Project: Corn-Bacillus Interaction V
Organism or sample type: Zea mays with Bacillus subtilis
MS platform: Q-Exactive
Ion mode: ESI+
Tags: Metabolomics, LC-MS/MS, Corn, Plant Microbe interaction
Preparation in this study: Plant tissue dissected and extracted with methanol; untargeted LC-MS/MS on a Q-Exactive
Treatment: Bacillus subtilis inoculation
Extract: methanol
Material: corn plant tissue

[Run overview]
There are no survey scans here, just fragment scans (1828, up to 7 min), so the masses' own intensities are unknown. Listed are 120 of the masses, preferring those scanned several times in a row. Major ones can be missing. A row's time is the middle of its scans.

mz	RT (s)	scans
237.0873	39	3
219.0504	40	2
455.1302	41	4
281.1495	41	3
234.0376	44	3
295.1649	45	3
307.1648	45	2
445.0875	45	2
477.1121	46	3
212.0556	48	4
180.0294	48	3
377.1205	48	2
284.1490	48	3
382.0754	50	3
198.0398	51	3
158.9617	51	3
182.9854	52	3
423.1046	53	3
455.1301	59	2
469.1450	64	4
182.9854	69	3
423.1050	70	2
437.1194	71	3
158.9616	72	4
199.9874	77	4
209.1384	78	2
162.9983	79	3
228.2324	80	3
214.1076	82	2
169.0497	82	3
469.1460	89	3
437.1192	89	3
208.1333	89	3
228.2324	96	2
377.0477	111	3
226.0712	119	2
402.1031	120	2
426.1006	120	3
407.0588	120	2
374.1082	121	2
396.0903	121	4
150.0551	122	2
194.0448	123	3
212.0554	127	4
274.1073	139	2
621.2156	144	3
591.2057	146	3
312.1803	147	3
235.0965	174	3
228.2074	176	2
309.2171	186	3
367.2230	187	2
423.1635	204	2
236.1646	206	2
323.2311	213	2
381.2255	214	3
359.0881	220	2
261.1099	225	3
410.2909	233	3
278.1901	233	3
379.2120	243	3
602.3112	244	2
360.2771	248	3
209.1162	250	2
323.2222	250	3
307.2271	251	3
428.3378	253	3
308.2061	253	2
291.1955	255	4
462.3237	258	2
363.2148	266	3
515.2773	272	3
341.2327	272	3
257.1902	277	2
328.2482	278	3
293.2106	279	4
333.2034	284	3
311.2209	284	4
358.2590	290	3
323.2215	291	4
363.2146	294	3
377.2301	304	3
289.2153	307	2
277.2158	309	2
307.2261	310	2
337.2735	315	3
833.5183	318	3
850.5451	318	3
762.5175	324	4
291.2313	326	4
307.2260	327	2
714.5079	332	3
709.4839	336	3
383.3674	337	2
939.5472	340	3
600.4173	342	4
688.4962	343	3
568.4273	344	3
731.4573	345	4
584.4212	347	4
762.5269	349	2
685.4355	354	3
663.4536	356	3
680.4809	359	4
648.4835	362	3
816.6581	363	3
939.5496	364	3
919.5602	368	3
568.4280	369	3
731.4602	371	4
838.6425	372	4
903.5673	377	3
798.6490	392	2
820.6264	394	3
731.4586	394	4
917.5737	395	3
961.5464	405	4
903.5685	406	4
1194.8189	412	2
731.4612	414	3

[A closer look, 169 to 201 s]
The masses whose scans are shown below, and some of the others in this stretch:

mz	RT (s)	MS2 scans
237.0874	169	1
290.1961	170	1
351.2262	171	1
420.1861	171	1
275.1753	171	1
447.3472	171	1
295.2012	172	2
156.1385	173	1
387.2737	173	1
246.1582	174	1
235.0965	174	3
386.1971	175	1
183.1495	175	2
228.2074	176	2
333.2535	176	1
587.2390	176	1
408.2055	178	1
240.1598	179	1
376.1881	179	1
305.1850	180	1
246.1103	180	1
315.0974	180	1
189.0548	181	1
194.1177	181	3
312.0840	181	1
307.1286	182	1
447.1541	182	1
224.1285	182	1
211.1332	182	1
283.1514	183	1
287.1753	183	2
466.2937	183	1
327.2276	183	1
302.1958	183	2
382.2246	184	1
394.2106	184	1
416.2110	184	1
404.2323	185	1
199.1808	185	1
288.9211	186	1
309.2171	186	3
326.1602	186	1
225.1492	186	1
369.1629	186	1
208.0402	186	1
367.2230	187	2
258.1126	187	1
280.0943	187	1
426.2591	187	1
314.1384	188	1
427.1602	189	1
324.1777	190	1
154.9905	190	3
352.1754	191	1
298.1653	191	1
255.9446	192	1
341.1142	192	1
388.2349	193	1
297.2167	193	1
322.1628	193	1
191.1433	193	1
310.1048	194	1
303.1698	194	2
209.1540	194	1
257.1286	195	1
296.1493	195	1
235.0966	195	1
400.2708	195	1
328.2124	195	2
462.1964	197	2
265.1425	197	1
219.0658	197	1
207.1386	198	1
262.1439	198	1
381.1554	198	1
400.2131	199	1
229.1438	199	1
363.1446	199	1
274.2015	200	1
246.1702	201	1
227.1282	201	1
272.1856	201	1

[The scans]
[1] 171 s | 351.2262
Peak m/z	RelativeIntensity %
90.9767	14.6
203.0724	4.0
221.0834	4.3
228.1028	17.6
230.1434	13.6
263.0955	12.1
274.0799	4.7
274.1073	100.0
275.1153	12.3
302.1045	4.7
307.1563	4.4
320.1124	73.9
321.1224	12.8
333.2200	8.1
Tentative composition C17H32N2NaO4+. This ion alone may not settle the call. Some main peaks are unassigned, so the spectrum may be mixed.

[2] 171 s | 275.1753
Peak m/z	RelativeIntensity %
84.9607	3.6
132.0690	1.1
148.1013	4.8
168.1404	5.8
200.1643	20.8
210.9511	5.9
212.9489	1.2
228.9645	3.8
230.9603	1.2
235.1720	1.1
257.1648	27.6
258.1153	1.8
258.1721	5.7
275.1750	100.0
Ion formula C16H23N2O2+; adduct and structure open.

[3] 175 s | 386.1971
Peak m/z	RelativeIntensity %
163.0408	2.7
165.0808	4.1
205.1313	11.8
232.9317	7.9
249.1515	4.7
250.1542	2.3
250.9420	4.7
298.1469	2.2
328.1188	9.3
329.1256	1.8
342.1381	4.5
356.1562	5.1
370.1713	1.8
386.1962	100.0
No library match. Formula: undetermined.

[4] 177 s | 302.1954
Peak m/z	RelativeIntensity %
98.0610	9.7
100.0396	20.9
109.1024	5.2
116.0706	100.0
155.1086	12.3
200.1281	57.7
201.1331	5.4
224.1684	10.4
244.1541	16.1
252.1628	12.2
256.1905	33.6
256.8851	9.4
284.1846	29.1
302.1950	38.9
Formula only (level 4): C15H27NO5, [M+H]+.
Peak formulas, by exact mass:
- 302.1950 precursor
- 284.1846 C15H26NO4+ loss of H2O
- 256.1905 C14H26NO3+ loss of CH2O2
- 244.1541 C12H22NO4+ loss of C3H6O
- 200.1281 C10H18NO3+
- 116.0706 C5H10NO2+
- 100.0396 C4H6NO2+
- 98.0610 C5H8NO+

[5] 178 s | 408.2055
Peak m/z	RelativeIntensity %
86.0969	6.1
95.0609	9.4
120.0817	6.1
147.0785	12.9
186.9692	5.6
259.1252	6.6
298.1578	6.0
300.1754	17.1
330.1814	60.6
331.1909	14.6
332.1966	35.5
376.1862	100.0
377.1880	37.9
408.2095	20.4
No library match. Formula: undetermined. Fragments with one fitting formula: 120.0817 C8H10N+, 95.0609 C5H7N2+, 86.0969 C5H12N+.

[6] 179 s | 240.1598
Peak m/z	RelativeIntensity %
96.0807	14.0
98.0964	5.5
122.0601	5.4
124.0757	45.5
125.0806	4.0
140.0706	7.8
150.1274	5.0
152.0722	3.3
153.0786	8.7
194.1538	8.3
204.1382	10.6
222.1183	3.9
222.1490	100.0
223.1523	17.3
C13H22NO3+; most likely C13H21NO3 as [M+H]+. No structure assigned. Estimated probability 0.94.
Peak formulas, by exact mass:
- 222.1490 C13H20NO2+ loss of H2O
- 204.1382 C13H18NO+ loss of 2 H2O
- 194.1538 C12H20NO+ loss of CH2O2
- 150.1274 C10H16N+ loss of C3H6O3
- 140.0706 C7H10NO2+
- 124.0757 C7H10NO+
- 122.0601 C7H8NO+
- 98.0964 C6H12N+
- 96.0807 C6H10N+

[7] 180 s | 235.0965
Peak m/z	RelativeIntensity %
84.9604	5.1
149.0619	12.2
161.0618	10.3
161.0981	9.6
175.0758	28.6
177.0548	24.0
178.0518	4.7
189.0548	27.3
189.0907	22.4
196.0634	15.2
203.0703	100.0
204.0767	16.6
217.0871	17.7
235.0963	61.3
C13H15O4+; most likely C13H14O4 as [M+H]+. No structure assigned. Estimated probability 0.91.
Peak formulas, by exact mass:
- 235.0963 precursor
- 217.0871 C13H13O3+ loss of H2O
- 203.0703 C12H11O3+ loss of CH4O
- 189.0907 C12H13O2+ loss of CH2O2
- 189.0548 C11H9O3+ loss of C2H6O
- 177.0548 C10H9O3+ loss of C3H6O
- 175.0758 C11H11O2+ loss of C2H4O2

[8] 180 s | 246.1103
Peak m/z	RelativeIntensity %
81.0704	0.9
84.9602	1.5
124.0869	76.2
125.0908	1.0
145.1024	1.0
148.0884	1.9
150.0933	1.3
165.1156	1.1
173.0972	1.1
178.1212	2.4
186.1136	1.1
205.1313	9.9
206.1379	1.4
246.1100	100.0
Tentative composition C12H17NNaO3+. This ion alone may not settle the call. Estimated probability 0.62.

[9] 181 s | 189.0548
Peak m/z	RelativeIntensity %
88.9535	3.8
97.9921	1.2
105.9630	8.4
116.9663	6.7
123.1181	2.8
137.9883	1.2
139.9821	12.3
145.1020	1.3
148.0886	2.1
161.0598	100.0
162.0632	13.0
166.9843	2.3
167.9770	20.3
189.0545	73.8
Tentative composition C11H9O3+. This spectrum alone may not be enough to confirm it. Estimated probability 0.84.
Candidates for C11H8O3 [M+H]+, with the chance of each:
- 2-Methoxy-1,4-naphthoquinone, COC1=CC(=O)c2ccccc2C1=O, p=0.21
- 4-Methoxy-1,2-naphthoquinone, COC1=CC(=O)C(=O)c2ccccc21, p=0.10
- none of these, p=0.69
Peak formulas, by exact mass:
- 189.0545 precursor
- 161.0598 C10H9O2+ loss of CO

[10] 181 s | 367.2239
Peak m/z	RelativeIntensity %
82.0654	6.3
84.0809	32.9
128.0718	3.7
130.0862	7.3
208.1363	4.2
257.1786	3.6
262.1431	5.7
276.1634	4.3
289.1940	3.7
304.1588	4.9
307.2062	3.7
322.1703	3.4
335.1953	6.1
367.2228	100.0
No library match. Formula: undetermined. Fragments with one fitting formula: 84.0809 C5H10N+, 82.0654 C5H8N+.

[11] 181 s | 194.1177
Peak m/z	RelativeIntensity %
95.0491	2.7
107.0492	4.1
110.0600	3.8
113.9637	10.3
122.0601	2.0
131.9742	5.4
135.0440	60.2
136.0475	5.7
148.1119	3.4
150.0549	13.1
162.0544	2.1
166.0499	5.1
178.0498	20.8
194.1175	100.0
C11H16NO2+; most likely C11H15NO2 as [M+H]+. No structure assigned. Estimated probability 0.73.
Peak formulas, by exact mass:
- 194.1175 precursor
- 150.0549 C8H8NO2+ loss of C3H8
- 148.1119 C10H14N+ loss of CH2O2
- 135.0440 C8H7O2+ loss of C3H9N
- 110.0600 C6H8NO+ loss of C5H8O
- 107.0492 C7H7O+ loss of C4H9NO
- 95.0491 C6H7O+ loss of C5H9NO

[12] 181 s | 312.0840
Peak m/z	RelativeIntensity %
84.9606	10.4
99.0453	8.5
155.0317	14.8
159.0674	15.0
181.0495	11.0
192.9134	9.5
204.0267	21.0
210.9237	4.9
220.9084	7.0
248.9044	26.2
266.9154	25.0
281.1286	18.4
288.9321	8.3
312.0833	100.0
Tentative composition C15H15NNaO5+. This ion alone may not settle the call.

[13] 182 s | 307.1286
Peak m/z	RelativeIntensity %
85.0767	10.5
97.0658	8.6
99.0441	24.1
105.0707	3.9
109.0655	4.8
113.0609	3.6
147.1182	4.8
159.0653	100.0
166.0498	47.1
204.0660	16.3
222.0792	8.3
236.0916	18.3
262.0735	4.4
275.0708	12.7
Tentative composition C15H19N2O5+. This ion alone may not settle the call. Estimated probability 0.72.
Peak formulas, by exact mass:
- 236.0916 C12H14NO4+ loss of C3H5NO
- 204.0660 C11H10NO3+
- 166.0498 C8H8NO3+
- 159.0653 C7H11O4+
- 109.0655 C7H9O+
- 99.0441 C5H7O2+
- 97.0658 C6H9O+
- 85.0767 C4H9N2+

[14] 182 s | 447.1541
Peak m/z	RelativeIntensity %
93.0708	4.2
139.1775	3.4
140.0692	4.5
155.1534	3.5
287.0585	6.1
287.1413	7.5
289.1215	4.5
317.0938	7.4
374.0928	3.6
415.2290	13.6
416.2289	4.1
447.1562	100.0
Tentative composition C20H28N2NaO6S+. A better scan would help confirm this. Estimated probability 0.71.
Peak formulas, by exact mass:
- 447.1562 precursor
- 374.0928 C16H19N2NaO5S+•
- 287.0585 C12H15O6S+
- 155.1534 C9H19N2+
- 140.0692 C5H11NNaO2+
- 93.0708 C7H9+

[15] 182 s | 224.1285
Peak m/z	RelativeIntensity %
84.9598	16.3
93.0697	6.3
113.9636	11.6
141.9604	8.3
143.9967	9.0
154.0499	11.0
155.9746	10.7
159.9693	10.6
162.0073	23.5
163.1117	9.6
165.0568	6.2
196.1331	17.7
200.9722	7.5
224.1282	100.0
Tentative composition C12H18NO3+. This spectrum alone may not be enough to confirm it.

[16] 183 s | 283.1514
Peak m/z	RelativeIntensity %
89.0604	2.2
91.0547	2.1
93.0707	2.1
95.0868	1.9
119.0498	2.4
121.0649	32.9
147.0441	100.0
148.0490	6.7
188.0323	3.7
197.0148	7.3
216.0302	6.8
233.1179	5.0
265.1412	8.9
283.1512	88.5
Tentative composition C13H24NaO5+.

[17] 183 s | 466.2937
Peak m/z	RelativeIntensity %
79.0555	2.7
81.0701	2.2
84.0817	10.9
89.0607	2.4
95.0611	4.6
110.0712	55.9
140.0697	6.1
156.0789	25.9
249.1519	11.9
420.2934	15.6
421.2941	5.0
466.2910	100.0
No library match. Formula: undetermined. Fragments with one fitting formula: 95.0611 C5H7N2+, 84.0817 C5H10N+.

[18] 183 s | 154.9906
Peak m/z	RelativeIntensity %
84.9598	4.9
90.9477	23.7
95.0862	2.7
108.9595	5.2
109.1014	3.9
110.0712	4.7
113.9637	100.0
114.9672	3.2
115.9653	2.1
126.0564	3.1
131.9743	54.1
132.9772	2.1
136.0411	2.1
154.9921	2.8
Likely inorganic or metal-containing ion. Estimated probability 0.80.

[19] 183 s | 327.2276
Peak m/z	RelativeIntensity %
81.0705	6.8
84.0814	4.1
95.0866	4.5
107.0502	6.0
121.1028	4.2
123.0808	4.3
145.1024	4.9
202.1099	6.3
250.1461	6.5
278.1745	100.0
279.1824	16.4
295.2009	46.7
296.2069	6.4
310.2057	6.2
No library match. Candidate ion formulas, none certain: C17H31N2O4+ 0.34. Mass differences fit CH4O to 295.2009. Fragments with one fitting formula: 81.0705 C6H9+.

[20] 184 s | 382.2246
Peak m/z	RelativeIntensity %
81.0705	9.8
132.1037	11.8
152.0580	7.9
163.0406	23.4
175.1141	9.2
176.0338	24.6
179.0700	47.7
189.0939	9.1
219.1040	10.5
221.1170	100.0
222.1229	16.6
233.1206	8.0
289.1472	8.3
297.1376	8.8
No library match. Formula: undetermined. Fragments with one fitting formula: 81.0705 C6H9+.

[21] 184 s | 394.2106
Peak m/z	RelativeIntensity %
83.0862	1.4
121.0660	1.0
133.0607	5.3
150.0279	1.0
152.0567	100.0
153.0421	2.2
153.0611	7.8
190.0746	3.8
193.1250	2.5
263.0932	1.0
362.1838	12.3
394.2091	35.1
C18H28N5O5+; most likely C18H27N5O5 as [M+H]+. No structure assigned. Estimated probability 0.97.
Candidates for C18H27N5O5 [M+H]+, with the chance of each:
- CCCCCCCC(=O)Nc1nc2c(ncn2C2CC(O)C(CO)O2)c(=O)[nH]1 (in silico), p=0.15
- CCCCCCCC(=O)C1(n2cnc3c(=O)[nH]c(N)nc32)CC(O)C(CO)O1, p=0.04
- Nc1nc2c(ncn2CCC(CO)(CO)COC(=O)C2CCCCC2)c(=O)[nH]1, p=0.04
- none of these, p=0.77
Peak formulas, by exact mass:
- 394.2091 precursor
- 362.1838 C17H24N5O4+ loss of CH4O
- 152.0567 C5H6N5O+
- 133.0607 C4H9N2O3+

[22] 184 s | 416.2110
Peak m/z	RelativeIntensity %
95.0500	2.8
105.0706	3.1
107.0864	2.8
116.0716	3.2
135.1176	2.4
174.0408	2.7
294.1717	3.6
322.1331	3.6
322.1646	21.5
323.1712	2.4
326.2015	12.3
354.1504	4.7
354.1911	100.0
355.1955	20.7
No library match. Candidate ion formulas, none certain: C20H34NO6S+ 0.55. Under C20H34NO6S+: assigned ions: 354.1911 C18H28NO6+, 322.1646 C17H24NO5+.

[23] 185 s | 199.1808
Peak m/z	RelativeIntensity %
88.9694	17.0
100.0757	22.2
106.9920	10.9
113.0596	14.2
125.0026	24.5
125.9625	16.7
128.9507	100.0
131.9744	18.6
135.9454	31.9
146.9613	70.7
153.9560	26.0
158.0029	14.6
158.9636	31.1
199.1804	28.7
Tentative composition C11H23N2O+. This spectrum alone may not be enough to confirm it. Some main peaks are unassigned, so the spectrum may be mixed.

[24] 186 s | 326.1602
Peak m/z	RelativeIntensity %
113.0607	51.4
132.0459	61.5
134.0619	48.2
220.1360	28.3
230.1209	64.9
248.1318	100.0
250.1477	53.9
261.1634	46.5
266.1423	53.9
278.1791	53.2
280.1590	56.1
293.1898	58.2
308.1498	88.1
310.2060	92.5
Tentative composition C16H24NO6+. A better scan would help confirm this.

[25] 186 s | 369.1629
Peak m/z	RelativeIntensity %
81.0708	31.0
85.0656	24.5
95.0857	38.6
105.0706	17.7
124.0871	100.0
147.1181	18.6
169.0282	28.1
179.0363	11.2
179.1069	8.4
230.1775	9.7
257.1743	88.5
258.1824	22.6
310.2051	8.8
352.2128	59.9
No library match. Formula: undetermined. Fragments with one fitting formula: 105.0706 C8H9+, 95.0857 C7H11+, 85.0656 C5H9O+, 81.0708 C6H9+.

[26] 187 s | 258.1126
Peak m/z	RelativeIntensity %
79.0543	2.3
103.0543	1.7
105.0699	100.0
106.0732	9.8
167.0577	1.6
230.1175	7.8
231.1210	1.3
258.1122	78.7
Ion formula C15H16NO3+; adduct and structure open. Estimated probability 0.94.
Peak formulas, by exact mass:
- 258.1122 precursor
- 230.1175 C14H16NO2+ loss of CO
- 105.0699 C8H9+

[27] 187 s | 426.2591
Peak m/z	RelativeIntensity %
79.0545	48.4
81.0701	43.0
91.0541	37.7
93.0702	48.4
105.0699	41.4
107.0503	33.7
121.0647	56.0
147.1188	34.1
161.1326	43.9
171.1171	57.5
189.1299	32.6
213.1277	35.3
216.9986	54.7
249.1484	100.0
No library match. Formula: undetermined. Fragments with one fitting formula: 171.1171 C13H15+, 161.1326 C12H17+, 105.0699 C8H9+, 93.0702 C7H9+, 91.0541 C7H7+, 81.0701 C6H9+, 79.0545 C6H7+.

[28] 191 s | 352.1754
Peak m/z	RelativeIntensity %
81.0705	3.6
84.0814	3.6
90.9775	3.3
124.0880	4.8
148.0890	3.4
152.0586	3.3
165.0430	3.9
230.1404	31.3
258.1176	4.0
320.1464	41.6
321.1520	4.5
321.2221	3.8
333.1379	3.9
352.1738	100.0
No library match. Formula: undetermined. Fragments with one fitting formula: 84.0814 C5H10N+, 81.0705 C6H9+.

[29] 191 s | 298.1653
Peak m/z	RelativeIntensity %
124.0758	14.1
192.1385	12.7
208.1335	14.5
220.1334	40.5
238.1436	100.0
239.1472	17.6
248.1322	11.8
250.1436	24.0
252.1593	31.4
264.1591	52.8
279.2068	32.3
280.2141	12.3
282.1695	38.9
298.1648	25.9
Ion formula C15H24NO5+; adduct and structure open. Estimated probability 0.96.
Peak formulas, by exact mass:
- 298.1648 precursor
- 252.1593 C14H22NO3+ loss of CH2O2
- 250.1436 C14H20NO3+ loss of CH4O2
- 238.1436 C13H20NO3+ loss of C2H4O2
- 220.1334 C13H18NO2+ loss of C2H6O3
- 208.1335 C12H18NO2+ loss of C3H6O3
- 192.1385 C12H18NO+
- 124.0758 C7H10NO+

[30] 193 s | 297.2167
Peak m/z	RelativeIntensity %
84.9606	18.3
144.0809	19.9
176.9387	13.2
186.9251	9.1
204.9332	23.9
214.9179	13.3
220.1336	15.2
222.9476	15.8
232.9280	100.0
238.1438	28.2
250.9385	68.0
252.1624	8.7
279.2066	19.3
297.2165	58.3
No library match. Formula: undetermined. Mass differences fit H2O to 279.2066, C3H9N to 238.1438.

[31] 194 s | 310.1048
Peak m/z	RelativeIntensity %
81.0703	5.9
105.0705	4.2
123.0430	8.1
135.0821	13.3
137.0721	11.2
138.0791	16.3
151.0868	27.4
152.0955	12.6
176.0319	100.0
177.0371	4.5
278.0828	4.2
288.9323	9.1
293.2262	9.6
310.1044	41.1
C16H17NNaO4+; most likely C16H17NO4 as [M+Na]+. No structure assigned. Estimated probability 0.83.
Peak formulas, by exact mass:
- 310.1044 precursor
- 176.0319 C7H7NNaO3+
- 105.0705 C8H9+
- 81.0703 C6H9+

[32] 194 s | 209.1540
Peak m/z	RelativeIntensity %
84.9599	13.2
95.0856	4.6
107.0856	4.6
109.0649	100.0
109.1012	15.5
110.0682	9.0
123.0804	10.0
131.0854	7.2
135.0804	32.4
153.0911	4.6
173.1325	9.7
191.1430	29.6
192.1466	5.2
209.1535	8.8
Ion formula C13H21O2+; adduct and structure open. Estimated probability 1.00.
Peak formulas, by exact mass:
- 209.1535 precursor
- 191.1430 C13H19O+ loss of H2O
- 173.1325 C13H17+ loss of 2 H2O
- 153.0911 C9H13O2+ loss of C4H8
- 135.0804 C9H11O+ loss of C4H10O
- 131.0854 C10H11+
- 123.0804 C8H11O+ loss of C5H10O
- 109.1012 C8H13+
- 109.0649 C7H9O+
- 107.0856 C8H11+
- 95.0856 C7H11+

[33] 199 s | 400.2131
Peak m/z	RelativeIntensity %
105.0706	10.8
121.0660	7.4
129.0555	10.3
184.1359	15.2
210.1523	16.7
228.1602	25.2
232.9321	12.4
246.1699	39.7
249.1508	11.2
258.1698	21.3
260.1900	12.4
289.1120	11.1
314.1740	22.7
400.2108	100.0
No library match. Formula: undetermined. Fragments with one fitting formula: 129.0555 C6H9O3+, 105.0706 C8H9+.

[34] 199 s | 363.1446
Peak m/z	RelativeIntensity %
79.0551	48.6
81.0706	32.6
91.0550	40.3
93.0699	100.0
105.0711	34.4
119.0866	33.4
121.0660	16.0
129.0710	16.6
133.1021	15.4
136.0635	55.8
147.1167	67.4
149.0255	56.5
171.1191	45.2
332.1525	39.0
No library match. Formula: undetermined. Fragments with one fitting formula: 147.1167 C11H15+, 133.1021 C10H13+, 93.0699 C7H9+, 91.0550 C7H7+, 81.0706 C6H9+, 79.0551 C6H7+.

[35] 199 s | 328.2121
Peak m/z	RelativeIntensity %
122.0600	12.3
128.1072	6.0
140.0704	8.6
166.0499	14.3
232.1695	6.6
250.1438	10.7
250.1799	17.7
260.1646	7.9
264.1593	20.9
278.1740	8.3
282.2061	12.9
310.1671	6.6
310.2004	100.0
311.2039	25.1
Ion formula C17H30NO5+; adduct and structure open. Estimated probability 0.99.
Peak formulas, by exact mass:
- 310.2004 C17H28NO4+ loss of H2O
- 282.2061 C16H28NO3+ loss of CH2O2
- 278.1740 C16H24NO3+
- 264.1593 C15H22NO3+
- 260.1646 C16H22NO2+
- 250.1799 C15H24NO2+ loss of C2H6O3
- 250.1438 C14H20NO3+
- 232.1695 C15H22NO+
- 166.0499 C8H8NO3+
- 140.0704 C7H10NO2+
- 128.1072 C7H14NO+
- 122.0600 C7H8NO+

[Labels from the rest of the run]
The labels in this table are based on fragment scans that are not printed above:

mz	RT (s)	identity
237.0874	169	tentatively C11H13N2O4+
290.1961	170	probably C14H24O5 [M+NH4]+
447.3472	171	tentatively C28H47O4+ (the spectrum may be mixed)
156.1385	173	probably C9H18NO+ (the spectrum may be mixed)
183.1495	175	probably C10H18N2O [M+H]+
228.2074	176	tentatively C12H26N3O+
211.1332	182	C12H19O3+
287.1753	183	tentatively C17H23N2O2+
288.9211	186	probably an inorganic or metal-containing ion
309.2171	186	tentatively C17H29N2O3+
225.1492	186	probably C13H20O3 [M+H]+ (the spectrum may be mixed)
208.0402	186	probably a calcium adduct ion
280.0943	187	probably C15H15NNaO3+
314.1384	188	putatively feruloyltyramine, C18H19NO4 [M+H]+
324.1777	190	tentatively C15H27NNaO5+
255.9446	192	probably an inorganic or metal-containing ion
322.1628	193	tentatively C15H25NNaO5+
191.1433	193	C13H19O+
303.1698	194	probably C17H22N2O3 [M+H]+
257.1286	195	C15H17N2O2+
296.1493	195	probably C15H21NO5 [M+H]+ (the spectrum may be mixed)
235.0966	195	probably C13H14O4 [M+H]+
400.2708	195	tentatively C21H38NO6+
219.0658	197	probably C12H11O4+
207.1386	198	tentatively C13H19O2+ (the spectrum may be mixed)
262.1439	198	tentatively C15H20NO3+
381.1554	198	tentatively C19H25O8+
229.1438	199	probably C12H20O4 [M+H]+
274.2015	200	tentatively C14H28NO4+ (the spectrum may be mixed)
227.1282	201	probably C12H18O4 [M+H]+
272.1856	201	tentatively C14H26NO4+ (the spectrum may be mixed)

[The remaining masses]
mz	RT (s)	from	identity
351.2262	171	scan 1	tentatively C17H32N2NaO4+ (the spectrum may be mixed)
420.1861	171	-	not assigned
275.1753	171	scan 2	probably C16H23N2O2+
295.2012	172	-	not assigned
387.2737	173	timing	probably [2M+Na]+ of the molecule that gives 183.1495 (C10H18N2O)
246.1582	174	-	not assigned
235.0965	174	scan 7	probably C13H14O4 [M+H]+
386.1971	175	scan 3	not assigned
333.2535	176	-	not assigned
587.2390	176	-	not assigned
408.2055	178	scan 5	not assigned
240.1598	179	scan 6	probably C13H21NO3 [M+H]+
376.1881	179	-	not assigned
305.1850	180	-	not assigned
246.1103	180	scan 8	tentatively C12H17NNaO3+
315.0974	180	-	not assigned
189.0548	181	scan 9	tentatively C11H9O3+
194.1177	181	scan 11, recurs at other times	probably C11H15NO2 [M+H]+ (perhaps background, or a peak's tail)
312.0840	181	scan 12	tentatively C15H15NNaO5+
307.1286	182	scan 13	tentatively C15H19N2O5+
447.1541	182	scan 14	tentatively C20H28N2NaO6S+
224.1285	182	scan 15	tentatively C12H18NO3+
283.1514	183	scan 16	tentatively C13H24NaO5+
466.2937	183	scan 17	not assigned
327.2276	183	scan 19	not assigned
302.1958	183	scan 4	probably C15H27NO5 [M+H]+
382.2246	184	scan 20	not assigned
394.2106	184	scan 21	probably C18H27N5O5 [M+H]+
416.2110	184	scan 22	not assigned
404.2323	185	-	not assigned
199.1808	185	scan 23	tentatively C11H23N2O+ (the spectrum may be mixed)
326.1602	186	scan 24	tentatively C16H24NO6+
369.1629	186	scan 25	not assigned
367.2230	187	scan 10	not assigned
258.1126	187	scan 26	C15H16NO3+
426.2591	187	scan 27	not assigned
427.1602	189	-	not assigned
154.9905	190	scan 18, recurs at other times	probably an inorganic or metal-containing ion (perhaps background, or a peak's tail)
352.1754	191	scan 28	not assigned
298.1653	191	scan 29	C15H24NO5+
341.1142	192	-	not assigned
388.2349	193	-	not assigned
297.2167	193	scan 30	not assigned
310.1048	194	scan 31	probably C16H17NO4 [M+Na]+
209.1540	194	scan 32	C13H21O2+
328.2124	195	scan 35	C17H30NO5+
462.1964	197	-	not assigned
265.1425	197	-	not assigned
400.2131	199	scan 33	not assigned
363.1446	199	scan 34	not assigned
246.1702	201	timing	probably [M+NH4]+ of the molecule that gives 229.1438 (C12H20O4)

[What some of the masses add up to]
- At 175 s, 2 masses probably come from one molecule, C10H18N2O: 183.1495 [M+H]+ and 387.2737 [2M+Na]+.
- At 199 s, 2 masses probably come from one molecule, C12H20O4: 229.1438 [M+H]+ and 246.1702 [M+NH4]+.